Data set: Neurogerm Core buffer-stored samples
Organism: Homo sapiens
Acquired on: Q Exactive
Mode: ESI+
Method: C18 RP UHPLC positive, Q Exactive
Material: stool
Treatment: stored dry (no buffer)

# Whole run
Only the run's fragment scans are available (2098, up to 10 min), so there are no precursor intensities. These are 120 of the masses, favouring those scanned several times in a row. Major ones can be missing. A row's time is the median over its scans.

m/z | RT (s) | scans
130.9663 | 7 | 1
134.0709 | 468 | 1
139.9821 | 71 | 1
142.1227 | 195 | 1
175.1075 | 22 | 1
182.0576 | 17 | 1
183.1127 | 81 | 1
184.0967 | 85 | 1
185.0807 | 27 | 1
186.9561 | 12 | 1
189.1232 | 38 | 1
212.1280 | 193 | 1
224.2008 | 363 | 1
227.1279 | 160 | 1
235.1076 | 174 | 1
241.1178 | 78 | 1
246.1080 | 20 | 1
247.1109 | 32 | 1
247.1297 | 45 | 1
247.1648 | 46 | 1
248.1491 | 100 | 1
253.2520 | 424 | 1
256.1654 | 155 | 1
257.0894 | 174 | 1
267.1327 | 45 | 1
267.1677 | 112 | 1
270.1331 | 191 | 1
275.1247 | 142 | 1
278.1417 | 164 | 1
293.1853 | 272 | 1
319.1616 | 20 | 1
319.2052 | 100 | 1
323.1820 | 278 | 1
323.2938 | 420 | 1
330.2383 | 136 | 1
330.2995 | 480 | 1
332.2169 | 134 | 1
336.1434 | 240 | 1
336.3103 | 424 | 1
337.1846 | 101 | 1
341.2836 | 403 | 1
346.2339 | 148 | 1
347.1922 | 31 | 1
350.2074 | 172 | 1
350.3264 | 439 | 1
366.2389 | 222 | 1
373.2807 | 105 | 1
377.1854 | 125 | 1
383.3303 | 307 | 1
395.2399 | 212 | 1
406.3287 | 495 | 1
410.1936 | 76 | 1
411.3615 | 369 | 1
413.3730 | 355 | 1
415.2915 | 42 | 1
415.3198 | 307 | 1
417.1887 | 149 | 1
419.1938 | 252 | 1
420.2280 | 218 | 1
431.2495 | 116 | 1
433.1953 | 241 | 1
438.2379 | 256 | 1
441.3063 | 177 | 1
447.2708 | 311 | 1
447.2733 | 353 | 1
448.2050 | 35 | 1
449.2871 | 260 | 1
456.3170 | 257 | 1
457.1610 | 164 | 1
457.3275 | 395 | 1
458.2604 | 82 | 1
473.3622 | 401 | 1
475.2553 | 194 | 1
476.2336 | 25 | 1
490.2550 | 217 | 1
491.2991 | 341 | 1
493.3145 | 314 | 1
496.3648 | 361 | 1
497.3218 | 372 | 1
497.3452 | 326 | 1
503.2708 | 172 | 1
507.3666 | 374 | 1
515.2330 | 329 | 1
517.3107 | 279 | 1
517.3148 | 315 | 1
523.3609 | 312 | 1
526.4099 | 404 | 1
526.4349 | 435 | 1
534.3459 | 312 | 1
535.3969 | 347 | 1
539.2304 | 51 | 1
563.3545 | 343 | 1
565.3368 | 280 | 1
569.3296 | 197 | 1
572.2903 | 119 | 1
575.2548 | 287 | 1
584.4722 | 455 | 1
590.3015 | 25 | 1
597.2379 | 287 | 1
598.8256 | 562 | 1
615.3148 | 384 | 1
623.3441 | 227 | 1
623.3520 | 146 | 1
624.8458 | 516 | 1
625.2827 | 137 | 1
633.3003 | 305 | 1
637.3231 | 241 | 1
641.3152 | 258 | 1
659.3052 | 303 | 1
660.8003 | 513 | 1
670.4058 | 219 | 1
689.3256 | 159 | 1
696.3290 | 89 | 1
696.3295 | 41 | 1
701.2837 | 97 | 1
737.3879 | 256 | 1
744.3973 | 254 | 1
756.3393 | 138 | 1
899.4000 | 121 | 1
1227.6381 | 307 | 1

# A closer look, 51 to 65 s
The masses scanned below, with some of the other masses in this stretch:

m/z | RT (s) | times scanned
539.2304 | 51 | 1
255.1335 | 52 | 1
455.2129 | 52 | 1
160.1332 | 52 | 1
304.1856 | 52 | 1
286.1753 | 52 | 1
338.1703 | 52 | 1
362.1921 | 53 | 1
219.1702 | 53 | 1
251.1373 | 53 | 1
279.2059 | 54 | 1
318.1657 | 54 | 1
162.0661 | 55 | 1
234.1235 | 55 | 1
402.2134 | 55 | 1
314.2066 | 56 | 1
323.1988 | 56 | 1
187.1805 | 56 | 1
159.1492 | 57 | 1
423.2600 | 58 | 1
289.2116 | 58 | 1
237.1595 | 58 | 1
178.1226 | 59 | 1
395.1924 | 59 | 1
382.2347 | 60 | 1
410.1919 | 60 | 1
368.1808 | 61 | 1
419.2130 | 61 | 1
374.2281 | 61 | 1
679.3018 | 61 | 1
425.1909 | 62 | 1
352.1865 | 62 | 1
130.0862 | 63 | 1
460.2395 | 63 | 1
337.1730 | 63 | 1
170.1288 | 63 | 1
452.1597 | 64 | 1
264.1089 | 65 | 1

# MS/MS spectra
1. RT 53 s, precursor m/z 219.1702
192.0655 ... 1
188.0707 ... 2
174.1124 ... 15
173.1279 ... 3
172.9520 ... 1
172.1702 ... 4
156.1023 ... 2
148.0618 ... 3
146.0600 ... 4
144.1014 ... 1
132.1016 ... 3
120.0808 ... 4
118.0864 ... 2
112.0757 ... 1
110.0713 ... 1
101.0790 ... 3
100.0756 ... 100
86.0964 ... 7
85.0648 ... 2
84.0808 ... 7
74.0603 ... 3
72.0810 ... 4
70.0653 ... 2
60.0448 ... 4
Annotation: The ion is C10H23N2O3+. (p = 0.99).
Peak assignments: 72.0810: C4H10N+ loss of C6H13NO3; 84.0808: C5H10N+ loss of C5H13NO3; 86.0964: C5H12N+ loss of C5H11NO3; 100.0756: C5H10NO+ loss of C5H13NO2; 120.0808: C8H10N+; 174.1124: C8H16NO3+ loss of C2H7N

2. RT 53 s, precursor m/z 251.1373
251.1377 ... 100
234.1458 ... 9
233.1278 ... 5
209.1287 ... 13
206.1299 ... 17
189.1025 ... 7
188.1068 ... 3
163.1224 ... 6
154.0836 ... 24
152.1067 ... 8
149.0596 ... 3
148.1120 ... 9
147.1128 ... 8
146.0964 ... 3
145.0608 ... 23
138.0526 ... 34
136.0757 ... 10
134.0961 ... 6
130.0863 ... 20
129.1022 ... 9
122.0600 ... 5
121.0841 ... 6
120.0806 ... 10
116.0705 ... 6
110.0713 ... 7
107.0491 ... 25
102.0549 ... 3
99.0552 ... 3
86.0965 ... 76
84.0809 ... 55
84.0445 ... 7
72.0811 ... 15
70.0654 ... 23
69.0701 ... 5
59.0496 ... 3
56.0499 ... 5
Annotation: Best ion formula, uncertain: C13H19N2O3+. A better scan would help confirm this. (p = 0.77).
Peak assignments: 56.0499: C3H6N+ loss of C10H13NO3; 69.0701: C5H9+ loss of C8H10N2O3; 70.0654: C4H8N+ loss of C9H11NO3; 72.0811: C4H10N+ loss of C9H9NO3; 84.0445: C4H6NO+ loss of C9H13NO2; 84.0809: C5H10N+ loss of C8H9NO3; 86.0965: C5H12N+ loss of C8H7NO3; 107.0491: C7H7O+ loss of C6H12N2O2; 116.0705: C5H10NO2+ loss of C8H9NO; 120.0806: C8H10N+ loss of C5H9NO3; 122.0600: C7H8NO+ loss of C6H11NO2; 129.1022: C6H13N2O+ loss of C7H6O2; 130.0863: C6H12NO2+ loss of C7H7NO; 134.0961: C9H12N+ loss of C4H7NO3; 136.0757: C8H10NO+ loss of C5H9NO2; 145.0608: C5H9N2O3+ loss of C8H10; 146.0964: C10H12N+ loss of C3H7NO3; 147.1128: C6H15N2O2+ loss of C7H4O; 148.1120: C10H14N+ loss of C3H5NO3; 149.0596: C9H9O2+ loss of C4H10N2O; 152.1067: C9H14NO+ loss of C4H5NO2; 163.1224: C10H15N2+ loss of C3H4O3; 189.1025: C11H13N2O+ loss of C2H6O2; 209.1287: C11H17N2O2+ loss of C2H2O; 233.1278: C13H17N2O2+ loss of H2O; 251.1377: precursor
Ranked candidates for C13H19N2O3 [M]+: O=C(O)CNC(=O)CCCCC[n+]1ccccc1 (in silico) (12%); something else (88%)

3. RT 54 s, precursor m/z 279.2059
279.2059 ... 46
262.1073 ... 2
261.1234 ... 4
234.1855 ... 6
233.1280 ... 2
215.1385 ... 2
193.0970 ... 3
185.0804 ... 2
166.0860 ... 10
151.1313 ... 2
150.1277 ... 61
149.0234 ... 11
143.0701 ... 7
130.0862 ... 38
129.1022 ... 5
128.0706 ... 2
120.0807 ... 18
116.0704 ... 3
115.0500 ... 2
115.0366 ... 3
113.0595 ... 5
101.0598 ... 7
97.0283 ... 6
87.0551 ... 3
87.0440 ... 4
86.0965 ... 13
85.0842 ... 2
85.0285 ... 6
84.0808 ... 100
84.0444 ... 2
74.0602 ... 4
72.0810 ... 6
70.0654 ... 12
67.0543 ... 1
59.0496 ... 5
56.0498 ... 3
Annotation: The ion is C16H27N2O2+. (p = 0.99). Class: Carboxylic acids and derivatives.
Peak assignments: 59.0496: C3H7O+; 70.0654: C4H8N+; 72.0810: C4H10N+; 84.0808: C5H10N+ loss of C11H17NO2; 85.0285: C4H5O2+ loss of C12H22N2; 86.0965: C5H12N+ loss of C11H15NO2; 87.0440: C4H7O2+ loss of C12H20N2; 97.0283: C5H5O2+ loss of C11H22N2; 101.0598: C5H9O2+ loss of C11H18N2; 113.0595: C6H9O2+ loss of C10H18N2; 120.0807: C8H10N+ loss of C8H17NO2; 129.1022: C6H13N2O+ loss of C10H14O; 130.0862: C6H12NO2+ loss of C10H15N; 150.1277: C10H16N+ loss of C6H11NO2; 166.0860: C9H12NO2+ loss of C7H15N; 234.1855: C15H24NO+ loss of CH3NO; 279.2059: precursor

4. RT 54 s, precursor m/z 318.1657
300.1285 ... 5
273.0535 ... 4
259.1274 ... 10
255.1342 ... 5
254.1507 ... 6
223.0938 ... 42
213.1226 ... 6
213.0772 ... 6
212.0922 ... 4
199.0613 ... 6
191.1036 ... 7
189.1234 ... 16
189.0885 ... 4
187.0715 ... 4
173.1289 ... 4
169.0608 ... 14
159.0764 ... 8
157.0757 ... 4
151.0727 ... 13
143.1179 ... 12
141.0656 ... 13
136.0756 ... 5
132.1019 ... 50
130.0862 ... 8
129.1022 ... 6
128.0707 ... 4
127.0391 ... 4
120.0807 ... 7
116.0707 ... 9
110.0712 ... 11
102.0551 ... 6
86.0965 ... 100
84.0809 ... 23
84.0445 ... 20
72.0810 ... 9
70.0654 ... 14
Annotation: Likely formula C13H23N3O6 ([M+H]+, ion C13H24N3O6+). (p = 0.94).
Peak assignments: 70.0654: C4H8N+; 72.0810: C4H10N+; 84.0445: C4H6NO+; 84.0809: C5H10N+; 86.0965: C5H12N+; 102.0551: C4H8NO2+; 110.0712: C5H8N3+; 116.0707: C5H10NO2+; 120.0807: C8H10N+ loss of C5H14N2O6; 129.1022: C6H13N2O+ loss of C7H11NO5; 130.0862: C6H12NO2+ loss of C7H12N2O4; 132.1019: C6H14NO2+ loss of C7H10N2O4; 136.0756: C8H10NO+ loss of C5H14N2O5; 141.0656: C6H9N2O2+ loss of C7H15NO4; 143.1179: C7H15N2O+ loss of C6H9NO5; 159.0764: C6H11N2O3+ loss of C7H13NO3; 169.0608: C7H9N2O3+ loss of C6H15NO3; 173.1289: C8H17N2O2+ loss of C5H7NO4; 187.0715: C7H11N2O4+ loss of C6H13NO2; 189.1234: C8H17N2O3+ loss of C5H7NO3; 191.1036: C7H15N2O4+ loss of C6H9NO2; 213.1226: C10H17N2O3+ loss of C3H7NO3; 223.0938: C10H13N3O3+•; 254.1507: C12H20N3O3+ loss of CH2O2 + H2O; 255.1342: C12H19N2O4+ loss of CH5NO2; 259.1274: C11H19N2O5+ loss of C2H5NO

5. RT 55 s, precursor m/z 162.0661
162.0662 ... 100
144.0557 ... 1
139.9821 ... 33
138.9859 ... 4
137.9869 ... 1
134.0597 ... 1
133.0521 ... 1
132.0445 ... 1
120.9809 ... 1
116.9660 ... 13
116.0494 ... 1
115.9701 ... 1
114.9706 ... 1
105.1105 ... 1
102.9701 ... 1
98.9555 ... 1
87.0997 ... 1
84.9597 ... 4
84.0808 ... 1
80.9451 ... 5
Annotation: Best ion formula, uncertain: C8H8N3O+.

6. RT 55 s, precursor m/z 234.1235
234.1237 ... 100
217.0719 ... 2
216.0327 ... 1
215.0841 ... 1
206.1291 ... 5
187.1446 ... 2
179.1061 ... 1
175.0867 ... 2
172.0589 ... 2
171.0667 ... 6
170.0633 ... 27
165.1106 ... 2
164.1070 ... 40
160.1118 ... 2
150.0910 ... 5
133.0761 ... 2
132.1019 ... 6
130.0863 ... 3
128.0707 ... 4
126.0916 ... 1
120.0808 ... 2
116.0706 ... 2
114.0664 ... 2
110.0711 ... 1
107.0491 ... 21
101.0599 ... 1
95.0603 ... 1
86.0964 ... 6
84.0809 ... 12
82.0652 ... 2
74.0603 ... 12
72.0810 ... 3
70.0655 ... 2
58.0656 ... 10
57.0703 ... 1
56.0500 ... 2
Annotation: Best ion formula, uncertain: C12H16N3O2+. (p = 0.57).
Peak assignments: 56.0500: C3H6N+ loss of C9H10N2O2; 58.0656: C3H8N+ loss of C9H8N2O2; 72.0810: C4H10N+ loss of C8H6N2O2; 74.0603: C3H8NO+ loss of C9H8N2O; 84.0809: C5H10N+ loss of C7H6N2O2; 86.0964: C5H12N+ loss of C7H4N2O2; 107.0491: C7H7O+ loss of C5H9N3O; 116.0706: C5H10NO2+ loss of C7H6N2; 120.0808: C8H10N+ loss of C4H6N2O2; 128.0707: C6H10NO2+ loss of C6H6N2; 130.0863: C6H12NO2+ loss of C6H4N2; 133.0761: C8H9N2+ loss of C4H7NO2; 150.0910: C9H12NO+ loss of C3H4N2O; 164.1070: C10H14NO+ loss of C2H2N2O; 175.0867: C10H11N2O+ loss of C2H5NO; 206.1291: C11H16N3O+ loss of CO; 234.1237: precursor

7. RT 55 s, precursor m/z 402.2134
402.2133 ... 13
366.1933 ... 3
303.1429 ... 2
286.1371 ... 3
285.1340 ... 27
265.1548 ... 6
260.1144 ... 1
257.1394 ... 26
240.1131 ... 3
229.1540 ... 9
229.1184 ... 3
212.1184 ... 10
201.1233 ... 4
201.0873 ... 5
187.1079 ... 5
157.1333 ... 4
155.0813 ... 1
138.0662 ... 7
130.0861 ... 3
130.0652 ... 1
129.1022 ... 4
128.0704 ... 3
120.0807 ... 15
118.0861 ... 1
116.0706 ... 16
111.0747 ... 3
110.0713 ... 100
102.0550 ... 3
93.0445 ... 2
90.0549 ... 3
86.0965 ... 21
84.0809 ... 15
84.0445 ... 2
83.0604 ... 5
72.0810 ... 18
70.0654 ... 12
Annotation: By mass alone: 120.0807 C8H10N+, 116.0706 C5H10NO2+, 86.0965 C5H12N+, 84.0809 C5H10N+, 72.0810 C4H10N+, 70.0654 C4H8N+. Often a marker: 120.0807 (phenylalanine immonium), 86.0965 (leucine or isoleucine immonium); isomers are possible. No formula scored well. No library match. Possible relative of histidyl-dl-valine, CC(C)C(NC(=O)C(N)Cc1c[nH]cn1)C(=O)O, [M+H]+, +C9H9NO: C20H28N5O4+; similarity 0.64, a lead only.

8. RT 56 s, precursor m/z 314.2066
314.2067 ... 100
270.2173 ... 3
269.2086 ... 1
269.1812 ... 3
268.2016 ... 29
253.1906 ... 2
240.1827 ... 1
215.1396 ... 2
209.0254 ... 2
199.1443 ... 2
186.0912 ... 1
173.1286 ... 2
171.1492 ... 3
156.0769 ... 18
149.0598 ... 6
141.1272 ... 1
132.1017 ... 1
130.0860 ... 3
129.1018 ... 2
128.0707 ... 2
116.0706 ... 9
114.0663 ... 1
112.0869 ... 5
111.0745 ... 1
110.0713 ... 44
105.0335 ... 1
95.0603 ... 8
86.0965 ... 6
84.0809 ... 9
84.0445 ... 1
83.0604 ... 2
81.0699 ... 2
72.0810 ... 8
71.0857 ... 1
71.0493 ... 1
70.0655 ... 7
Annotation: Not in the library, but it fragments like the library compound (CCCCCCCCC(=O)NC(Cc1c[nH]cn1)C(=O)O) offset by +18.0106 = +H2O. Ion formula C15H28N3O4+. Reads as water added: a hydrated form, or a less dehydrated ion of the same compound. The scaffold is a hypothesis.
Peak assignments: 70.0655: C4H8N+; 71.0493: C4H7O+; 72.0810: C4H10N+; 81.0699: C6H9+; 83.0604: C4H7N2+; 84.0445: C4H6NO+; 84.0809: C5H10N+; 86.0965: C5H12N+; 95.0603: C5H7N2+; 110.0713: C5H8N3+; 112.0869: C5H10N3+; 116.0706: C5H10NO2+ loss of C10H18N2O2; 129.1018: C6H13N2O+ loss of C9H15NO3; 141.1272: C9H17O+ loss of C6H11N3O3; 156.0769: C6H10N3O2+ loss of C9H18O2; 253.1906: C14H25N2O2+ loss of CH3NO2; 268.2016: C14H26N3O2+ loss of CH2O2; 270.2173: C14H28N3O2+ loss of CO2; 314.2067: precursor

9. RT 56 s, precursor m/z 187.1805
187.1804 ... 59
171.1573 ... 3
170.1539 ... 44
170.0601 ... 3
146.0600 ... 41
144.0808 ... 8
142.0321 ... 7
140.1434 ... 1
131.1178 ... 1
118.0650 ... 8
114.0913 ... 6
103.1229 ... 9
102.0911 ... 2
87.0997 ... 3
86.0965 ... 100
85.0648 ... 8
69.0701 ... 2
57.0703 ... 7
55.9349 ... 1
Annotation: Likely formula C10H22N2O ([M+H]+, ion C10H23N2O+). (p = 0.99). Class: Carboximidic acids and derivatives.
Peak assignments: 57.0703: C4H9+ loss of C6H14N2O; 85.0648: C5H9O+ loss of C5H14N2; 86.0965: C5H12N+ loss of C5H11NO; 103.1229: C5H15N2+ loss of C5H8O; 114.0913: C6H12NO+ loss of C4H11N; 170.1539: C10H20NO+ loss of NH3; 187.1804: precursor
Ranked candidates for C10H22N2O [M+H]+: C5:0 Cadaverine, CCCCC(=O)NCCCCCN (in silico) (8%); N-(5-aminopentyl)-3-methylbutanamide, CC(C)CC(=O)NCCCCCN (in silico) (4%); something else (88%)

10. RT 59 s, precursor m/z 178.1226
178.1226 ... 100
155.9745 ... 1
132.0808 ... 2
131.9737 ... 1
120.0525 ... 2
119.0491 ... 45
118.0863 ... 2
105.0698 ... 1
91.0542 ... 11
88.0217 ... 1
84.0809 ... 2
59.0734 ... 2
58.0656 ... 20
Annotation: The ion is C11H16NO+. (p = 1.00).
Peak assignments: 58.0656: C3H8N+ loss of C8H8O; 91.0542: C7H7+ loss of C4H9NO; 119.0491: C8H7O+ loss of C3H9N; 178.1226: precursor
Ranked candidates for C11H16NO [M]+: (3-formylphenyl)methyl-trimethylazanium, C[N+](C)(C)Cc1cccc(C=O)c1 (34%); (2-formylphenyl)methyl-trimethylazanium, C[N+](C)(C)Cc1ccccc1C=O (27%); trimethyl(phenacyl)azanium, C[N+](C)(C)CC(=O)c1ccccc1 (16%); (4-formylphenyl)methyl-trimethylazanium, C[N+](C)(C)Cc1ccc(C=O)cc1 (4%); something else (19%)

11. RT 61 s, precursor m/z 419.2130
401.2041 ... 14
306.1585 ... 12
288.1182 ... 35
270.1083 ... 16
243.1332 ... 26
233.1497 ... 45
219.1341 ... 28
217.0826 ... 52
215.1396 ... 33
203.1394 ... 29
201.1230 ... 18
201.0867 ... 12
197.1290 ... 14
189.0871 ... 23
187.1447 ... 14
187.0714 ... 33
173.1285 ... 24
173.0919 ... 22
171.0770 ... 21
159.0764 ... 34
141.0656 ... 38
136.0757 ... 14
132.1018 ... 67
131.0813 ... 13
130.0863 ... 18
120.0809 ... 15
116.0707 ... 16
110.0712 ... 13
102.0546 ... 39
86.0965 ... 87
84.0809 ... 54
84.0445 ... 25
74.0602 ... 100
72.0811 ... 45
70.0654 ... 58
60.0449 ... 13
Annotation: Likely formula C17H30N4O8 ([M+H]+, ion C17H31N4O8+). (p = 0.96).
Peak assignments: 60.0449: C2H6NO+; 70.0654: C4H8N+; 72.0811: C4H10N+; 74.0602: C3H8NO+; 84.0445: C4H6NO+; 84.0809: C5H10N+; 86.0965: C5H12N+; 102.0546: C4H8NO2+; 110.0712: C5H8N3+; 116.0707: C5H10NO2+; 120.0809: C8H10N+; 130.0863: C6H12NO2+; 131.0813: C5H11N2O2+; 132.1018: C6H14NO2+; 136.0757: C8H10NO+; 141.0656: C6H9N2O2+; 159.0764: C6H11N2O3+; 171.0770: C7H11N2O3+; 173.0919: C7H13N2O3+; 173.1285: C8H17N2O2+; 187.0714: C7H11N2O4+; 187.1447: C9H19N2O2+; 189.0871: C7H13N2O4+; 197.1290: C10H17N2O2+; 201.0867: C8H13N2O4+; 201.1230: C9H17N2O3+; 203.1394: C9H19N2O3+; 215.1396: C10H19N2O3+; 217.0826: C8H13N2O5+; 219.1341: C9H19N2O4+; 233.1497: C10H21N2O4+ loss of C7H10N2O4; 243.1332: C11H19N2O4+ loss of C6H12N2O4; 270.1083: C11H16N3O5+ loss of C6H15NO3; 288.1182: C11H18N3O6+ loss of C6H13NO2; 306.1585: C16H22N2O4+•; 401.2041: C17H29N4O7+ loss of H2O

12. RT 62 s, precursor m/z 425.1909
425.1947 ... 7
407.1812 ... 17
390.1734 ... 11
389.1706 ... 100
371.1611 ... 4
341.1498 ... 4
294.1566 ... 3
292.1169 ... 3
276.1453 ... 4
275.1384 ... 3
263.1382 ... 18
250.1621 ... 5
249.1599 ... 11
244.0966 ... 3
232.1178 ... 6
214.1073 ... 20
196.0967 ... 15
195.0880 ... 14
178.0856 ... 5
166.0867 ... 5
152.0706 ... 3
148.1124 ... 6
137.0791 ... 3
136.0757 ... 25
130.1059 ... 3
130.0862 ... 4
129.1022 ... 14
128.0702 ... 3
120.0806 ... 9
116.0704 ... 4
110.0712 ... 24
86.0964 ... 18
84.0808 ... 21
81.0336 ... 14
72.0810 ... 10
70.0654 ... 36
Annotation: Likely formula C20H28N2O8 ([M+H]+, ion C20H29N2O8+). (p = 0.95). Class: Carboxylic acids and derivatives.
Peak assignments: 70.0654: C4H8N+; 72.0810: C4H10N+; 81.0336: C5H5O+; 84.0808: C5H10N+; 86.0964: C5H12N+; 116.0704: C5H10NO2+; 120.0806: C8H10N+; 129.1022: C6H13N2O+; 136.0757: C8H10NO+; 148.1124: C10H14N+; 166.0867: C9H12NO2+; 178.0856: C10H12NO2+; 195.0880: C10H13NO3+•; 196.0967: C10H14NO3+; 214.1073: C10H16NO4+; 232.1178: C10H18NO5+ loss of C10H11NO3; 249.1599: C14H21N2O2+ loss of C6H8O6; 263.1382: C14H19N2O3+ loss of C6H10O5; 371.1611: C20H23N2O5+ loss of 3 H2O; 389.1706: C20H25N2O6+ loss of 2 H2O; 407.1812: C20H27N2O7+ loss of H2O; 425.1947: precursor
Ranked candidates for C20H28N2O8 [M+H]+: O=C(O)C(Cc1ccccc1)NC(=O)C1CCCN1CC(=O)C(O)C(O)C(O)CO (in silico) (10%); O=C(O)C(Cc1ccccc1)NC(=O)C1CCCN1CC1(O)OC(CO)C(O)C1O (in silico) (9%); something else (81%)

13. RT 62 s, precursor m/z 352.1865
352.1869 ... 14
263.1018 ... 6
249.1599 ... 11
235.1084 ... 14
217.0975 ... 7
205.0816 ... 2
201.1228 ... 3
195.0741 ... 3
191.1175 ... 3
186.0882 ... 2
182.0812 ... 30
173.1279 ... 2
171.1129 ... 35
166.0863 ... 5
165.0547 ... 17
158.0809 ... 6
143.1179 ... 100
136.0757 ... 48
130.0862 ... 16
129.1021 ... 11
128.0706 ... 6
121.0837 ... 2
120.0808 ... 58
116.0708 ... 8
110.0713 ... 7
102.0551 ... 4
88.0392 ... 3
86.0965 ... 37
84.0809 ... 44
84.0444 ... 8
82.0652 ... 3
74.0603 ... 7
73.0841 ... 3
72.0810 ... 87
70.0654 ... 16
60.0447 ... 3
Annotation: Tentatively Val-Ala-Tyr, CC(NC(=O)C(N)C(C)C)C(=O)NC(Cc1ccc(O)cc1)C(=O)O or a related isomer (C17H25N3O5, [M+H]+). (p = 0.52).
Peak assignments: 70.0654: C4H8N+; 72.0810: C4H10N+; 74.0603: C3H8NO+; 84.0444: C4H6NO+; 84.0809: C5H10N+; 86.0965: C5H12N+; 102.0551: C4H8NO2+; 110.0713: C5H8N3+; 116.0708: C5H10NO2+; 120.0808: C8H10N+; 128.0706: C6H10NO2+; 129.1021: C6H13N2O+; 130.0862: C6H12NO2+; 136.0757: C8H10NO+; 143.1179: C7H15N2O+; 158.0809: C7H12NO3+ loss of C10H14N2O2; 165.0547: C9H9O3+ loss of C8H17N3O2; 166.0863: C9H12NO2+ loss of C8H14N2O3; 171.1129: C8H15N2O2+ loss of C9H11NO3; 182.0812: C9H12NO3+ loss of C8H14N2O2; 217.0975: C12H13N2O2+ loss of C5H13NO3; 235.1084: C12H15N2O3+ loss of C5H11NO2; 249.1599: C14H21N2O2+ loss of C3H5NO3; 263.1018: C13H15N2O4+ loss of C4H11NO; 352.1869: precursor
Ranked candidates for C17H25N3O5 [M+H]+: Val-Ala-Tyr, CC(NC(=O)C(N)C(C)C)C(=O)NC(Cc1ccc(O)cc1)C(=O)O (36%); Ala-Val-Tyr, CC(N)C(=O)NC(C(=O)NC(Cc1ccc(O)cc1)C(=O)O)C(C)C (3%); something else (61%)

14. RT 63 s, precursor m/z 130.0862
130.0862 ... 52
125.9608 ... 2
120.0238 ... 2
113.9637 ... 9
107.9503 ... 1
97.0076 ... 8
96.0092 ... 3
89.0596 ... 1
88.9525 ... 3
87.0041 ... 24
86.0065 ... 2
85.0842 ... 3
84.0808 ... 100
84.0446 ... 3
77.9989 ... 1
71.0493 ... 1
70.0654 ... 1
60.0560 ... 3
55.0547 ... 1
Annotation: The ion is C6H12NO2+. (p = 1.00). Class: Carboxylic acids and derivatives. May be an in-source fragment.
Peak assignments: 84.0808: C5H10N+ loss of CH2O2; 130.0862: precursor

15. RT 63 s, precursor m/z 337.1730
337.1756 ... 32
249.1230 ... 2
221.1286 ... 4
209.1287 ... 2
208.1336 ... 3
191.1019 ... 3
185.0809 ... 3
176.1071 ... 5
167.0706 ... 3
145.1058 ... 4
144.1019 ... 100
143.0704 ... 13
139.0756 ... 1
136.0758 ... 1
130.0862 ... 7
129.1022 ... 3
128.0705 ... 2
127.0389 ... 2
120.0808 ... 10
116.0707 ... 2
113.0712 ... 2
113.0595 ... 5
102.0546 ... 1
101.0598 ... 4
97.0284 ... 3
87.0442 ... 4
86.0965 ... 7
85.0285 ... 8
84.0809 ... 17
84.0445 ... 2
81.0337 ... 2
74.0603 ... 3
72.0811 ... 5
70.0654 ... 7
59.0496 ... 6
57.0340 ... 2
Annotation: The ion is C15H26N2NaO5+. Another ion of the same compound would help confirm this. (p = 0.92).
Peak assignments: 59.0496: C3H7O+; 70.0654: C4H8N+; 72.0811: C4H10N+; 84.0809: C5H10N+; 85.0285: C4H5O2+; 86.0965: C5H12N+; 113.0595: C6H9O2+; 120.0808: C8H10N+; 130.0862: C6H12NO2+; 143.0704: C7H11O3+ loss of C8H15N2NaO2; 144.1019: C7H14NO2+ loss of C8H12NNaO3; 176.1071: C11H14NO+; 221.1286: C12H17N2O2+; 337.1756: precursor

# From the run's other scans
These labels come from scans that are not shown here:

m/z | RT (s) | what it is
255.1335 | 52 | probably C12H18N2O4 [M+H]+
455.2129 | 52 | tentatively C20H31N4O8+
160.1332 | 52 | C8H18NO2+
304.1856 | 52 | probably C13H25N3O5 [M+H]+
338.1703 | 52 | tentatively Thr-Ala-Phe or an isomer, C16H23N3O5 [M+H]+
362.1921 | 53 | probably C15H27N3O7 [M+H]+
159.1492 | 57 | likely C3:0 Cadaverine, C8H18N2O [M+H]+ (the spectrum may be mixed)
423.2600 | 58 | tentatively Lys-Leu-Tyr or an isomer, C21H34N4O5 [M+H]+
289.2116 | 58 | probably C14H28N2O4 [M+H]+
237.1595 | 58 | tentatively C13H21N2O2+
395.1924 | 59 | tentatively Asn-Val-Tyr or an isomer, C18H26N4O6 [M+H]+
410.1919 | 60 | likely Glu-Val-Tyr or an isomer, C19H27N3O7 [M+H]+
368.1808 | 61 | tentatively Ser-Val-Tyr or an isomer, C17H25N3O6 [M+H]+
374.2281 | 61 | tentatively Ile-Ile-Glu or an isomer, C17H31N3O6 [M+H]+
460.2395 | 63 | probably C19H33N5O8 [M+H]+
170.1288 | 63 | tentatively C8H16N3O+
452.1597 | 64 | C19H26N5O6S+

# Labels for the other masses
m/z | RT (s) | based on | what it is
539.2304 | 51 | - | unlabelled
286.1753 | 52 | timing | probably [M+H-H2O]+ of the molecule that gives 304.1856 (C13H25N3O5)
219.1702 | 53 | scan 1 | C10H23N2O3+
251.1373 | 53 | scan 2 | tentatively C13H19N2O3+
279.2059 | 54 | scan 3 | C16H27N2O2+
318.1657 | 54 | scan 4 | probably C13H23N3O6 [M+H]+
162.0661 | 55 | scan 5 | tentatively C8H8N3O+
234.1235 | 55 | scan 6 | tentatively C12H16N3O2+
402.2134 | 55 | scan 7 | unlabelled
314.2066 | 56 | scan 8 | C15H28N3O4+
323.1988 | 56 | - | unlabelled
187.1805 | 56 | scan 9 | probably C10H22N2O [M+H]+
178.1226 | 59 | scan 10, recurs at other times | C11H16NO+ (perhaps background, or a peak's tail)
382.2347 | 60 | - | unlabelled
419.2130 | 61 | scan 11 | probably C17H30N4O8 [M+H]+
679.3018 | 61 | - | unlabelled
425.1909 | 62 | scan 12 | probably C20H28N2O8 [M+H]+
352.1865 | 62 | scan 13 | tentatively Val-Ala-Tyr or an isomer, C17H25N3O5 [M+H]+
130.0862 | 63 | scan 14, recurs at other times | C6H12NO2+ (perhaps background, or a peak's tail)
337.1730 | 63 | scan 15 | probably C15H26N2NaO5+
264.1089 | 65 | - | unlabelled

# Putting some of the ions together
- At 52 s, 2 masses probably come from one molecule, C13H25N3O5: 304.1856 [M+H]+ and 286.1753 [M+H-H2O]+.